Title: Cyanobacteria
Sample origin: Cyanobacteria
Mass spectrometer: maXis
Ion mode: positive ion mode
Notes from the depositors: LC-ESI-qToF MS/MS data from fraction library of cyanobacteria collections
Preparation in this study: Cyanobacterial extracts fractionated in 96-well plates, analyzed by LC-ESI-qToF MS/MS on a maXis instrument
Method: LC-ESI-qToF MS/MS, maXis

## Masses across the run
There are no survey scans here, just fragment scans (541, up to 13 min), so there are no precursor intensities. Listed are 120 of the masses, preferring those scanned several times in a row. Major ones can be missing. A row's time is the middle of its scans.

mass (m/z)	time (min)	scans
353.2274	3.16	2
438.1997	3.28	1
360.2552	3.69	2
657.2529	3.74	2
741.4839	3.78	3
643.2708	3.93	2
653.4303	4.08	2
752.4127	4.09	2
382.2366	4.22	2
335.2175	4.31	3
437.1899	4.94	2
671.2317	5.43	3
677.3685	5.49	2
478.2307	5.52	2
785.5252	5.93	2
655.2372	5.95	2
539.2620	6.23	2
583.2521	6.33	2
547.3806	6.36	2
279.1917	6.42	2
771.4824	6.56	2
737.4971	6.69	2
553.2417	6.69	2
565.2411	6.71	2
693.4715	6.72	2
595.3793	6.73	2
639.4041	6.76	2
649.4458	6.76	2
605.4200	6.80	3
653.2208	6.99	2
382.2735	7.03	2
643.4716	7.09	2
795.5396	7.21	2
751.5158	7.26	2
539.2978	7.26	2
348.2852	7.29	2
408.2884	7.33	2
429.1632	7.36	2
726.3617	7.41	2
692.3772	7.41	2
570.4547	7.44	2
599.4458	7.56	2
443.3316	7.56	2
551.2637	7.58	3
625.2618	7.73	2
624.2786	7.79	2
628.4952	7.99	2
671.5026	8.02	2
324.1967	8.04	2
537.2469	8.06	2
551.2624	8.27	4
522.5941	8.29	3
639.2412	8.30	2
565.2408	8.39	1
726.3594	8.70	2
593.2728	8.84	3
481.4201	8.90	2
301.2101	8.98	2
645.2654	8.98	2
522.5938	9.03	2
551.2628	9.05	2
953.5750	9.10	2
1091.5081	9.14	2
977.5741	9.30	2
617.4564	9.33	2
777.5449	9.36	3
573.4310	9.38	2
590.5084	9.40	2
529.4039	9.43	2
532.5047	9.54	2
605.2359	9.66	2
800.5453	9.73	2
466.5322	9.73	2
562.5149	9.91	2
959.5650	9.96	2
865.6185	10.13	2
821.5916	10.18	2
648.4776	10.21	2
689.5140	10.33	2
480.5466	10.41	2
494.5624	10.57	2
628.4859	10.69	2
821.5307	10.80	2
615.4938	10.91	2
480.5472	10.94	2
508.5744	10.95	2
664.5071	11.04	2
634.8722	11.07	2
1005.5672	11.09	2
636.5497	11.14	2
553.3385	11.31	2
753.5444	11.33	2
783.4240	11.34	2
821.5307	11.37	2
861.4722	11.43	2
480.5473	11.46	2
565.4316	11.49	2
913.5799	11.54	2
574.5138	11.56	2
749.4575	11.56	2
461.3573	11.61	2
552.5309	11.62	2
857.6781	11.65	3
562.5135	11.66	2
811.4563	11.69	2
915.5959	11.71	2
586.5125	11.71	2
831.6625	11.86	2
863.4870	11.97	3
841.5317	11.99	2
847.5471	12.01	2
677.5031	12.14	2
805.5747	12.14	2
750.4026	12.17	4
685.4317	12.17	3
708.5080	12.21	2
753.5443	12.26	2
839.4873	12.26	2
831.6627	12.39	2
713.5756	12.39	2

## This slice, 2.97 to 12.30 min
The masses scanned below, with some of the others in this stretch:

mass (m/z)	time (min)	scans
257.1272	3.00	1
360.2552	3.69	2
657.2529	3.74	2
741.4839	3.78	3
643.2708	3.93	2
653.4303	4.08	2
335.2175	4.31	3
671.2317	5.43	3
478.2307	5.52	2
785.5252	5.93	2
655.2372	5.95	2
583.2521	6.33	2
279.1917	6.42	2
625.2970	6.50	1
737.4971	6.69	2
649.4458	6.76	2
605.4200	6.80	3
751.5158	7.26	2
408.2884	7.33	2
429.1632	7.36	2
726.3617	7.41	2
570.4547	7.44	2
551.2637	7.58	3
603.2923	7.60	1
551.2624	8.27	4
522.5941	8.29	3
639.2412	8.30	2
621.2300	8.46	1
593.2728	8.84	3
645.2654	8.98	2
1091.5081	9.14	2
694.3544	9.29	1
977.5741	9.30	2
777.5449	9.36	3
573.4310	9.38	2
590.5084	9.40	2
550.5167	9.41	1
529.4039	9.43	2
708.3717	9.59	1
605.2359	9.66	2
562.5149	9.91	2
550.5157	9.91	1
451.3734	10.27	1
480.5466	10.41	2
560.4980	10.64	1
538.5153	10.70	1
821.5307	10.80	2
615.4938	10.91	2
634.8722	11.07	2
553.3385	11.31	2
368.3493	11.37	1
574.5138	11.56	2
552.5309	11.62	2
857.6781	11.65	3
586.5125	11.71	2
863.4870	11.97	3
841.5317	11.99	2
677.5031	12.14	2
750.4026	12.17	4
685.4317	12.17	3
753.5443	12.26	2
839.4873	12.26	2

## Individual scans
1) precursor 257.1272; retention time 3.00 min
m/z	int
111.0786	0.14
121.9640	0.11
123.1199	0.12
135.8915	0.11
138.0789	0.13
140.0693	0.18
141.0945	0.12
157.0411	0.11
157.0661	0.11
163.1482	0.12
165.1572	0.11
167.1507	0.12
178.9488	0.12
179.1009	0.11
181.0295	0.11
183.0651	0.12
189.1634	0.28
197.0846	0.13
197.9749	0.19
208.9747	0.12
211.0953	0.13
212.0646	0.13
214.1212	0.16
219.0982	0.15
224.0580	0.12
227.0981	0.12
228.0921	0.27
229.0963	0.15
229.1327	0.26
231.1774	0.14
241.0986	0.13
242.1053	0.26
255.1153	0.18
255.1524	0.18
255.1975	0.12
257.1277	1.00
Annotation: Ion formula probably C15H17N2O2+. A better scan would help confirm this.

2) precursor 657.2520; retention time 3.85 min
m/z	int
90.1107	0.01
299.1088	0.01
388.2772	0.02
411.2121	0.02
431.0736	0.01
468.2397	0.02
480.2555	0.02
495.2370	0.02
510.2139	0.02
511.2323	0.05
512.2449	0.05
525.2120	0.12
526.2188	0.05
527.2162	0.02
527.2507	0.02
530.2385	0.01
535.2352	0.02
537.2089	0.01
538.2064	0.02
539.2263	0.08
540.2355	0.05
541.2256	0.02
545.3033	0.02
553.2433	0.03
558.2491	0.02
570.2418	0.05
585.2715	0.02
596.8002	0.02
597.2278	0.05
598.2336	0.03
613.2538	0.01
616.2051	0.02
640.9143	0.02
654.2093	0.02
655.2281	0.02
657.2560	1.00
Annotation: Ion formula probably C32H42NaO13+.
Peaks: 597.2278 C30H38NaO11+ (C2H4O2 lost) | 657.2560 precursor

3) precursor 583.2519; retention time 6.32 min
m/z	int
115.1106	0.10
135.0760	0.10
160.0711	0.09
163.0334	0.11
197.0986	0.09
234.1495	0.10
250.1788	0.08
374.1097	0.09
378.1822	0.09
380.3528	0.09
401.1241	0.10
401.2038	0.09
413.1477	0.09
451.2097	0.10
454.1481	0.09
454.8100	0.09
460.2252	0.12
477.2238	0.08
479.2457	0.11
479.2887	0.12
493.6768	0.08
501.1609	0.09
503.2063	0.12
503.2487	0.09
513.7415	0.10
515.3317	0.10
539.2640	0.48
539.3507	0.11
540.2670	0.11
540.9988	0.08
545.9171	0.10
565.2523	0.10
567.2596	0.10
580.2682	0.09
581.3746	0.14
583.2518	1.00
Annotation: Ion formula probably C30H40NaO10+.

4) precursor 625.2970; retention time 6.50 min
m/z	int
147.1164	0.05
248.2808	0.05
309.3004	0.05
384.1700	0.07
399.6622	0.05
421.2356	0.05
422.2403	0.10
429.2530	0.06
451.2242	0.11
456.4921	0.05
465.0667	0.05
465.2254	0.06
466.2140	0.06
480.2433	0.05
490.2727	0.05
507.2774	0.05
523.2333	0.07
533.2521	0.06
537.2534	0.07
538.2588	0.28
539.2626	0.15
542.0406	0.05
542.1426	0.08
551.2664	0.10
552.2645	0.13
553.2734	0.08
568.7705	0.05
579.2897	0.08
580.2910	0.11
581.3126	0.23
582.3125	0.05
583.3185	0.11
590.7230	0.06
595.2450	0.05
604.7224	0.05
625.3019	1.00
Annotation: Ion formula probably C36H41N4O6+. A better scan would help confirm this.
Peaks: 147.1164 C11H15+ | 523.2333 C31H31N4O4+ | 533.2521 C33H33N4O3+ (C3H8O3 lost) | 537.2534 C32H33N4O4+ (C4H8O2 lost) | 538.2588 C34H36NO5+ (C2H5N3O lost) | 539.2626 C32H35N4O4+ (C4H6O2 lost) | 551.2664 C33H35N4O4+ (C3H6O2 lost) | 553.2734 C34H37N2O5+ (C2H4N2O lost) | 581.3126 C35H41N4O4+ (CO2 lost) | 625.3019 precursor

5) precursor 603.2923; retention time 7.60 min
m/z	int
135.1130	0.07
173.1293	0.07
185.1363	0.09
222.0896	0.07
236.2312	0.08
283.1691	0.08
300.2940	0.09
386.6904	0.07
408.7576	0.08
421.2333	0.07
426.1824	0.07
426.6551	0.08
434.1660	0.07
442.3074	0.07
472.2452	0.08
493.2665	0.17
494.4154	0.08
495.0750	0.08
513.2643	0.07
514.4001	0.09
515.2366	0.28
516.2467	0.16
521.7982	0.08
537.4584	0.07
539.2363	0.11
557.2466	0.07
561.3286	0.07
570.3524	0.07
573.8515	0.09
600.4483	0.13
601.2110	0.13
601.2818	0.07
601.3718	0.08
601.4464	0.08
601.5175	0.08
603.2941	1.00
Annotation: Ion formula probably C35H40N4NaO4+. Another ion of the same compound would help confirm this.

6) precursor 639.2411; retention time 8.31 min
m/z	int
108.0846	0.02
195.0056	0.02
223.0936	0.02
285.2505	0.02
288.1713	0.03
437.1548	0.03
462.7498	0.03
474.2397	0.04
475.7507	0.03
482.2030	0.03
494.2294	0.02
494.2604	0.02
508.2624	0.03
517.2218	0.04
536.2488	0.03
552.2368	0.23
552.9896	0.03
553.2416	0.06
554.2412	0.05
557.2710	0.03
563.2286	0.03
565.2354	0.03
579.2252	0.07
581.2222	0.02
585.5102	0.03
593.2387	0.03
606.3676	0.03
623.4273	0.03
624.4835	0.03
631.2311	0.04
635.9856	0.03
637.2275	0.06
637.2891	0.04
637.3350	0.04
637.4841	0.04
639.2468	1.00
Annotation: Ion formula probably C32H40NaO12+.

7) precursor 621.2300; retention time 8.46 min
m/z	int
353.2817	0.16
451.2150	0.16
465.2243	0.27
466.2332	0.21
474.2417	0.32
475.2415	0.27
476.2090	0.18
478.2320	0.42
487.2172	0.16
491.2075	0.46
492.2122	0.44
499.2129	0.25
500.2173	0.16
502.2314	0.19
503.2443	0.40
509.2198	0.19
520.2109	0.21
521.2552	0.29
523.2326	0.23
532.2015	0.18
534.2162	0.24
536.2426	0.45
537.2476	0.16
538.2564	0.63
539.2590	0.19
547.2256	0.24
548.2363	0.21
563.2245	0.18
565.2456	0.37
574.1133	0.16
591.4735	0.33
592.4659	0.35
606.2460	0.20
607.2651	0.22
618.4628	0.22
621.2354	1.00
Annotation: Ion formula probably C32H38NaO11+.
Peaks: 475.2415 C28H36NaO5+ | 547.2256 C30H36NaO8+ (C2H2O3 lost) | 621.2354 precursor

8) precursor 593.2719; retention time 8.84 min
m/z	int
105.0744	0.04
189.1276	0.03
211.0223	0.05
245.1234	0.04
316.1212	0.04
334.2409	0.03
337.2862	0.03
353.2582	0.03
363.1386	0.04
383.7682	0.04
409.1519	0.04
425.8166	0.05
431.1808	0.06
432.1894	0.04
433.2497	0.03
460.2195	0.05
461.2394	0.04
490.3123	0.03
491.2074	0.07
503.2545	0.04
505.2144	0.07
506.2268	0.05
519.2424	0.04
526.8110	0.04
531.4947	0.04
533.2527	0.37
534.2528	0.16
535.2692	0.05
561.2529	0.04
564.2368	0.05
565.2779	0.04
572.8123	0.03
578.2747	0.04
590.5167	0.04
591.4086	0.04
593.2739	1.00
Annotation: Ion formula probably C32H42NaO9+.
Peaks: 189.1276 C13H17O+ | 363.1386 C17H24NaO7+ | 409.1519 C20H25O9+ | 431.1808 C25H28NaO5+ | 505.2144 C28H34NaO7+ (C4H8O2 lost) | 519.2424 C31H35O7+ | 565.2779 C31H42NaO8+ (CO lost) | 593.2739 precursor

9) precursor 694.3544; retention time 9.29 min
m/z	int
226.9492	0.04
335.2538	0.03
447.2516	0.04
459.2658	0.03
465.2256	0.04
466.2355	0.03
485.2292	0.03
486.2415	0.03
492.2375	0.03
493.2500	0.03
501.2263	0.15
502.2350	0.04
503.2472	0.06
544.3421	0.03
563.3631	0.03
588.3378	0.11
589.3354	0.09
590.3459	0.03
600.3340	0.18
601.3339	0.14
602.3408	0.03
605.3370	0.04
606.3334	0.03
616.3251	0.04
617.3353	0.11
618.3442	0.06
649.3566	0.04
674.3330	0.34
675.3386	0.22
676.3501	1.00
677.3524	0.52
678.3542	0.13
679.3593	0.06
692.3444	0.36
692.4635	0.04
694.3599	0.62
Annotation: C40H48N5O6+; most likely C40H47N5O6 as [M+H]+. No structure assigned.
Peaks: 616.3251 C38H42N5O3+ (C2H6O3 lost) | 618.3442 C38H44N5O3+ (C2H4O3 lost) | 676.3501 C40H46N5O5+ (H2O lost) | 694.3599 precursor

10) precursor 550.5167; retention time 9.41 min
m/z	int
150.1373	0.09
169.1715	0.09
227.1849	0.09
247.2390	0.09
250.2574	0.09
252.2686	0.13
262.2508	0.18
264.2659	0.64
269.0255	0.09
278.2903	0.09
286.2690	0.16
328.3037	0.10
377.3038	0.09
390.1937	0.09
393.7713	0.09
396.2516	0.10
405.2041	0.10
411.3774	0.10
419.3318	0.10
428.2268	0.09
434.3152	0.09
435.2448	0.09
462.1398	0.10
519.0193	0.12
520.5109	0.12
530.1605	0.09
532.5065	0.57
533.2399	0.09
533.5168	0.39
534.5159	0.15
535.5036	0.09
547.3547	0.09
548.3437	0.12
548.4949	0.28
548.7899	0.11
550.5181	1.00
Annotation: Likely the lipid Cer 35:2;O2 (C35H67NO3, [M+H]+).

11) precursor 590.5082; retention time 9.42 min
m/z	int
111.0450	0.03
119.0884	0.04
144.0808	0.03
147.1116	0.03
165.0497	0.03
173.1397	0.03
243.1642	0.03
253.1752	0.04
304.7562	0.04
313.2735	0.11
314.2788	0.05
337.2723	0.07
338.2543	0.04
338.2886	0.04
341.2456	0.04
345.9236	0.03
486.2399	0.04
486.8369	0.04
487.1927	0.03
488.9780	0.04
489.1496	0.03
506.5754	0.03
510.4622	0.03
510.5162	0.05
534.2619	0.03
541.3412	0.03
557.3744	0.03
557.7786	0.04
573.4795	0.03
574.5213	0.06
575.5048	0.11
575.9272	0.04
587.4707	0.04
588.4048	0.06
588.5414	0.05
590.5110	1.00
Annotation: The ion is C35H69NNaO4+. Another ion of the same compound would help confirm this.

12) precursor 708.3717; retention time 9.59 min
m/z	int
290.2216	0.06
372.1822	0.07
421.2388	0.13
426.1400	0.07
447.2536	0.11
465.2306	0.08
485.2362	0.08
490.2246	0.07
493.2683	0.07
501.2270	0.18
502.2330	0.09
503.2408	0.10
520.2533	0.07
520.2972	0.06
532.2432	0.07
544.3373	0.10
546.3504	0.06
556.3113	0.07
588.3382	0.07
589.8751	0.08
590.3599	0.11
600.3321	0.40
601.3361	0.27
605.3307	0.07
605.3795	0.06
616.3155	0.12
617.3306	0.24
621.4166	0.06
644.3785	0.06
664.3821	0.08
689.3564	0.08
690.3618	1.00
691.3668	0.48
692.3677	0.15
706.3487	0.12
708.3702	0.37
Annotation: Ion formula probably C41H50N5O6+. A better scan would help confirm this.
Peaks: 664.3821 C40H50N5O4+ (CO2 lost) | 690.3618 C41H48N5O5+ (H2O lost) | 708.3702 precursor

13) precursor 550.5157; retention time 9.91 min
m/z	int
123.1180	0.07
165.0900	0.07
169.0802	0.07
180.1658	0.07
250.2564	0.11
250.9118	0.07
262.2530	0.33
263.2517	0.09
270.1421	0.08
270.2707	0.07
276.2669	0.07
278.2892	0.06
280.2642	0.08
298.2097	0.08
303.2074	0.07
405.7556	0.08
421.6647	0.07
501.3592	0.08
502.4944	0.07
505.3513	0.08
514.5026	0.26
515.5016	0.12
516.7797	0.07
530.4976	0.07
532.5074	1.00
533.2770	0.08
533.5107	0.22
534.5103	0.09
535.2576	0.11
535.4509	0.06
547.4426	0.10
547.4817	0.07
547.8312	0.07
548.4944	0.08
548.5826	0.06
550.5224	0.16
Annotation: Likely the lipid Cer 35:2;O2 (C35H67NO3, [M+H]+).
Peaks: 123.1180 C9H15+ | 165.0900 C10H13O2+ | 262.2530 C18H32N+ | 276.2669 C19H34N+ | 280.2642 C18H34NO+ | 502.4944 C34H64NO+ (CH4O2 lost) | 514.5026 C35H64NO+ (2 H2O lost) | 532.5074 C35H66NO2+ (H2O lost) | 550.5224 precursor

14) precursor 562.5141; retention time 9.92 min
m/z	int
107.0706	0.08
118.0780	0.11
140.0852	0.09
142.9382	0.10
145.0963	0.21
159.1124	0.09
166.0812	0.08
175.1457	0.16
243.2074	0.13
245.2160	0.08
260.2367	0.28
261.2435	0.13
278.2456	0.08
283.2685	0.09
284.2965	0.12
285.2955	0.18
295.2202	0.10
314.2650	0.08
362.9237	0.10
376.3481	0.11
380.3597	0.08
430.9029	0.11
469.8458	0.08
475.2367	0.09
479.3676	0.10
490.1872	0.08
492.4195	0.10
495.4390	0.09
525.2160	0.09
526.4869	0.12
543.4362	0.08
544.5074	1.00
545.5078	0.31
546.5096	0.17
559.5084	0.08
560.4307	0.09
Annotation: A weak lead: Cer 36:3;O2, C36H67NO3, [M+H]+.
Peaks: 107.0706 C4H11O3+ | 260.2367 C18H30N+ | 261.2435 C15H33O3+ | 278.2456 C18H32NO+ | 284.2965 C18H38NO+ | 544.5074 C36H66NO2+ (H2O lost)

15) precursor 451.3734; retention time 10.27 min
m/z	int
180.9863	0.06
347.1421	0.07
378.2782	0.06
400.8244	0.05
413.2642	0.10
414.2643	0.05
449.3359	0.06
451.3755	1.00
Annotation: Ion formula probably C26H52NaO4+. Possibly formed in the source.

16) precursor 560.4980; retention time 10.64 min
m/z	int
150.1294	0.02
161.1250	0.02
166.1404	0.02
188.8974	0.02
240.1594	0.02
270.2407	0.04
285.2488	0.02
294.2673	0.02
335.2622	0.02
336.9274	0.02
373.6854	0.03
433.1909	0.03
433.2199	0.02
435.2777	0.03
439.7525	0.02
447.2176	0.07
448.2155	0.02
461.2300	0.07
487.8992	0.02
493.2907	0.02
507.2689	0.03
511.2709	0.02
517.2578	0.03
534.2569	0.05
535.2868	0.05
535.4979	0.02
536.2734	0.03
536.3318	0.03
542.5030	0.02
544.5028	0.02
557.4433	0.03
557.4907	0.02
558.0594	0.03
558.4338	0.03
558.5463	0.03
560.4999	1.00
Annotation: The ion is C34H67NNaO3+. Another ion of the same compound would help confirm this.

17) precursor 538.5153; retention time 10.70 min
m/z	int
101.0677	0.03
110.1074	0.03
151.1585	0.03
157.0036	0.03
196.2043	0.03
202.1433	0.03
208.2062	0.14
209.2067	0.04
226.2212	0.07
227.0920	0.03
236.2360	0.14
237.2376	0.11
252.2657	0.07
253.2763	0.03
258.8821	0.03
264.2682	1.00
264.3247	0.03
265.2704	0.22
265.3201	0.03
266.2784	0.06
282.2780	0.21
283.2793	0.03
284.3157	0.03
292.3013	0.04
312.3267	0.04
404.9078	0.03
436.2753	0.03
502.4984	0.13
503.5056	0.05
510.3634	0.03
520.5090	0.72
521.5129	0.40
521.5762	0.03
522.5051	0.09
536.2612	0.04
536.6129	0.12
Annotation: A weak lead: Cer 34:1;O2, C34H67NO3, [M+H]+.
Peaks: 208.2062 C14H26N+ | 236.2360 C16H30N+ | 252.2657 C17H34N+ | 264.2682 C18H34N+ | 282.2780 C18H36NO+ | 502.4984 C34H64NO+ (2 H2O lost) | 520.5090 C34H66NO2+ (H2O lost)

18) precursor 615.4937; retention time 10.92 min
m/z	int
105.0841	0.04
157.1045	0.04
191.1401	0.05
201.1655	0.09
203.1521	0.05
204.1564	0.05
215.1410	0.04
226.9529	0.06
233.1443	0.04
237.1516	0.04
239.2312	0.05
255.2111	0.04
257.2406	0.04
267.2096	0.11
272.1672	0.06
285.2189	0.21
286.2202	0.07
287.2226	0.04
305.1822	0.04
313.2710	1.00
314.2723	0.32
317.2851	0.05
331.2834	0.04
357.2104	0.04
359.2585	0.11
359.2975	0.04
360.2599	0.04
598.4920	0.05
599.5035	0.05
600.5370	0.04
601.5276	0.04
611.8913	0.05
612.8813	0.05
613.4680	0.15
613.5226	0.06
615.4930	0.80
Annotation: Ion formula probably C39H67O5+.
Peaks: 201.1655 C15H21+ | 215.1410 C15H19O+ | 255.2111 C19H27+ | 267.2096 C20H27+ | 285.2189 C20H29O+ | 313.2710 C19H37O3+ | 317.2851 C22H37O+ | 331.2834 C19H39O4+ | 359.2585 C23H35O3+ | 359.2975 C24H39O2+ | 615.4930 precursor

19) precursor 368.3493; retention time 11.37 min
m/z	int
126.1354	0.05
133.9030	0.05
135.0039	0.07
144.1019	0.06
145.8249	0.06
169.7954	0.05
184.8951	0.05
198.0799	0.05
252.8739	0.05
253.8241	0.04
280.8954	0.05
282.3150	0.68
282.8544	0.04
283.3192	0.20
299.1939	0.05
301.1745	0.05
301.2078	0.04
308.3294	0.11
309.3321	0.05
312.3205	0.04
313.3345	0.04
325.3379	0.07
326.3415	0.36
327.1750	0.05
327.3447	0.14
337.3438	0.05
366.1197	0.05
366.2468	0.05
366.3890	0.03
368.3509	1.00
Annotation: Ion formula probably C23H46NO2+.
Peaks: 144.1019 C7H14NO2+ | 282.3150 C19H40N+ (C4H6O2 lost) | 308.3294 C21H42N+ (C2H4O2 lost) | 326.3415 C21H44NO+ (C2H2O lost) | 368.3509 precursor

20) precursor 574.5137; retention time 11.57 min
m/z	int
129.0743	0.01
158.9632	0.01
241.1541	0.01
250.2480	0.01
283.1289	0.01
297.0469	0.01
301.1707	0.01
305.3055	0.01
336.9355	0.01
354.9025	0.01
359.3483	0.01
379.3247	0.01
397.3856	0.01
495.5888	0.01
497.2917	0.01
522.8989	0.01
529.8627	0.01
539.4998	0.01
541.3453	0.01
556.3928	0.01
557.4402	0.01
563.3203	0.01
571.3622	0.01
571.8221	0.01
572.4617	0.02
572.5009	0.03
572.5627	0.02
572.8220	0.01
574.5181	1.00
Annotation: Ion formula probably C35H69NNaO3+. Another ion of the same compound would help confirm this.

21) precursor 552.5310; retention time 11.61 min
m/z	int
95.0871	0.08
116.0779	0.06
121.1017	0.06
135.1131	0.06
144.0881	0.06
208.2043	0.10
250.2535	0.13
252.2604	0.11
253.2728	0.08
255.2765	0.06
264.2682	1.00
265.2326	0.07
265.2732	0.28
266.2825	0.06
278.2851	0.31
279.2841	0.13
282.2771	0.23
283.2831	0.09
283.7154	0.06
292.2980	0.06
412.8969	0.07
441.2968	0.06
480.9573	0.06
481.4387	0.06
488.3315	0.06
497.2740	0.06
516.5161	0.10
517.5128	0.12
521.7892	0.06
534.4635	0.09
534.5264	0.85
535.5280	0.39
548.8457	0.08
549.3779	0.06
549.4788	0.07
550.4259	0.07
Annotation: C35H70NO3+; most likely C35H69NO3 as [M+H]+. No structure assigned. Class: Sphingolipids.
Peaks: 95.0871 C7H11+ | 121.1017 C9H13+ | 208.2043 C14H26N+ | 250.2535 C17H32N+ | 264.2682 C18H34N+ | 266.2825 C18H36N+ | 278.2851 C19H36N+ | 282.2771 C18H36NO+ | 292.2980 C20H38N+ | 516.5161 C35H66NO+ (2 H2O lost) | 534.5264 C35H68NO2+ (H2O lost)

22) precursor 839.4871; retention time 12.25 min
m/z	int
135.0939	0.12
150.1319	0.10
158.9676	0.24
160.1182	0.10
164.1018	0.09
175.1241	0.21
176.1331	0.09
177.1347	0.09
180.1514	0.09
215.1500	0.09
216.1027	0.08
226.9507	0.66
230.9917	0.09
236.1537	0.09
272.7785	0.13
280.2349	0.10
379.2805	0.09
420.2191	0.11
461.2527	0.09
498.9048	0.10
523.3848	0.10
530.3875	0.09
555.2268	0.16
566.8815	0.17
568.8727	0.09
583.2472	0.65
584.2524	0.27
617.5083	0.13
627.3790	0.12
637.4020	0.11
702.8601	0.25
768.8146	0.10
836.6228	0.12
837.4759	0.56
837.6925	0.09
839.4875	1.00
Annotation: Ion formula probably C46H72NaO12+. A better scan would help confirm this.

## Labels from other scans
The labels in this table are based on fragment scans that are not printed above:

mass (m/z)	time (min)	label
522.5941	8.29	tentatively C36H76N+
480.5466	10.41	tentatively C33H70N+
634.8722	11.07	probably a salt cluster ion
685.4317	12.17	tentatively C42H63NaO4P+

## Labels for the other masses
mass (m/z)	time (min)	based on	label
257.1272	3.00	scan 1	tentatively C15H17N2O2+
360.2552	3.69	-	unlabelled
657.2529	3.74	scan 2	tentatively C32H42NaO13+
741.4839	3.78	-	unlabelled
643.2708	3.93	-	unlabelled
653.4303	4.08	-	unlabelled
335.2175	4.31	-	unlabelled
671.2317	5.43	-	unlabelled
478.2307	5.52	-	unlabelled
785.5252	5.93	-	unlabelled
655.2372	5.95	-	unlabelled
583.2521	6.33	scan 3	tentatively C30H40NaO10+
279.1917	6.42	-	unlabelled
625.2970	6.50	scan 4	tentatively C36H41N4O6+
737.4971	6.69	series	likely an ethoxylated polymer, one of a series 44.026 Da apart in neutral mass
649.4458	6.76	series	likely an ethoxylated polymer, one of a series 44.026 Da apart in neutral mass
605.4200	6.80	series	likely an ethoxylated polymer, one of a series 44.026 Da apart in neutral mass
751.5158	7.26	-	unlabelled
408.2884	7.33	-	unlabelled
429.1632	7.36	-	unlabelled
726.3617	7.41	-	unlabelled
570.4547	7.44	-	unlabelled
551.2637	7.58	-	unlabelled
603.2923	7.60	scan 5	tentatively C35H40N4NaO4+
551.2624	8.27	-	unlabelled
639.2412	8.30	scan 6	tentatively C32H40NaO12+
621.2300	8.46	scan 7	tentatively C32H38NaO11+
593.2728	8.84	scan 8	tentatively C32H42NaO9+
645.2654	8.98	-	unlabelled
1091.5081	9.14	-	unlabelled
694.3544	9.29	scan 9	probably C40H47N5O6 [M+H]+
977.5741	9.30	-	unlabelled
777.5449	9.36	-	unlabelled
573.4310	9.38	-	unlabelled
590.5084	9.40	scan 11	probably C35H69NNaO4+
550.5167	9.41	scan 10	likely Cer 35:2;O2, C35H67NO3 [M+H]+
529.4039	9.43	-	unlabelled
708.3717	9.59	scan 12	tentatively C41H50N5O6+
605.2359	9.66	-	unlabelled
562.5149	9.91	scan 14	tentatively Cer 36:3;O2, C36H67NO3 [M+H]+
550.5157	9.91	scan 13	likely Cer 35:2;O2, C35H67NO3 [M+H]+
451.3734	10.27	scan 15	tentatively C26H52NaO4+
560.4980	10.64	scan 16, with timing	probably [M+Na]+ of the molecule that gives 538.5153 (tentatively Cer 34:1;O2)
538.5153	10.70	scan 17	tentatively Cer 34:1;O2, C34H67NO3 [M+H]+
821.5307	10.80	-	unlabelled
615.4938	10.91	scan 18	tentatively C39H67O5+
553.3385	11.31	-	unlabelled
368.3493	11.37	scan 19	tentatively C23H46NO2+
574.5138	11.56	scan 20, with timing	probably [M+Na]+ of the molecule that gives 552.5309 (C35H69NO3)
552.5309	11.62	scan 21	probably C35H69NO3 [M+H]+
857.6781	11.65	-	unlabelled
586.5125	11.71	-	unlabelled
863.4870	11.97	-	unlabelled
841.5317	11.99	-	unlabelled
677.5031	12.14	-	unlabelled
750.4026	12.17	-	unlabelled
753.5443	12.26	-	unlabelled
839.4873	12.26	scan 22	tentatively C46H72NaO12+

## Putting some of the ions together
- At 10.70 min, 2 masses probably come from one molecule, tentatively Cer 34:1;O2 (C34H67NO3): 538.5153 [M+H]+ and 560.4980 [M+Na]+.
- At 11.62 min, 2 masses probably come from one molecule, C35H69NO3: 552.5309 [M+H]+ and 574.5138 [M+Na]+.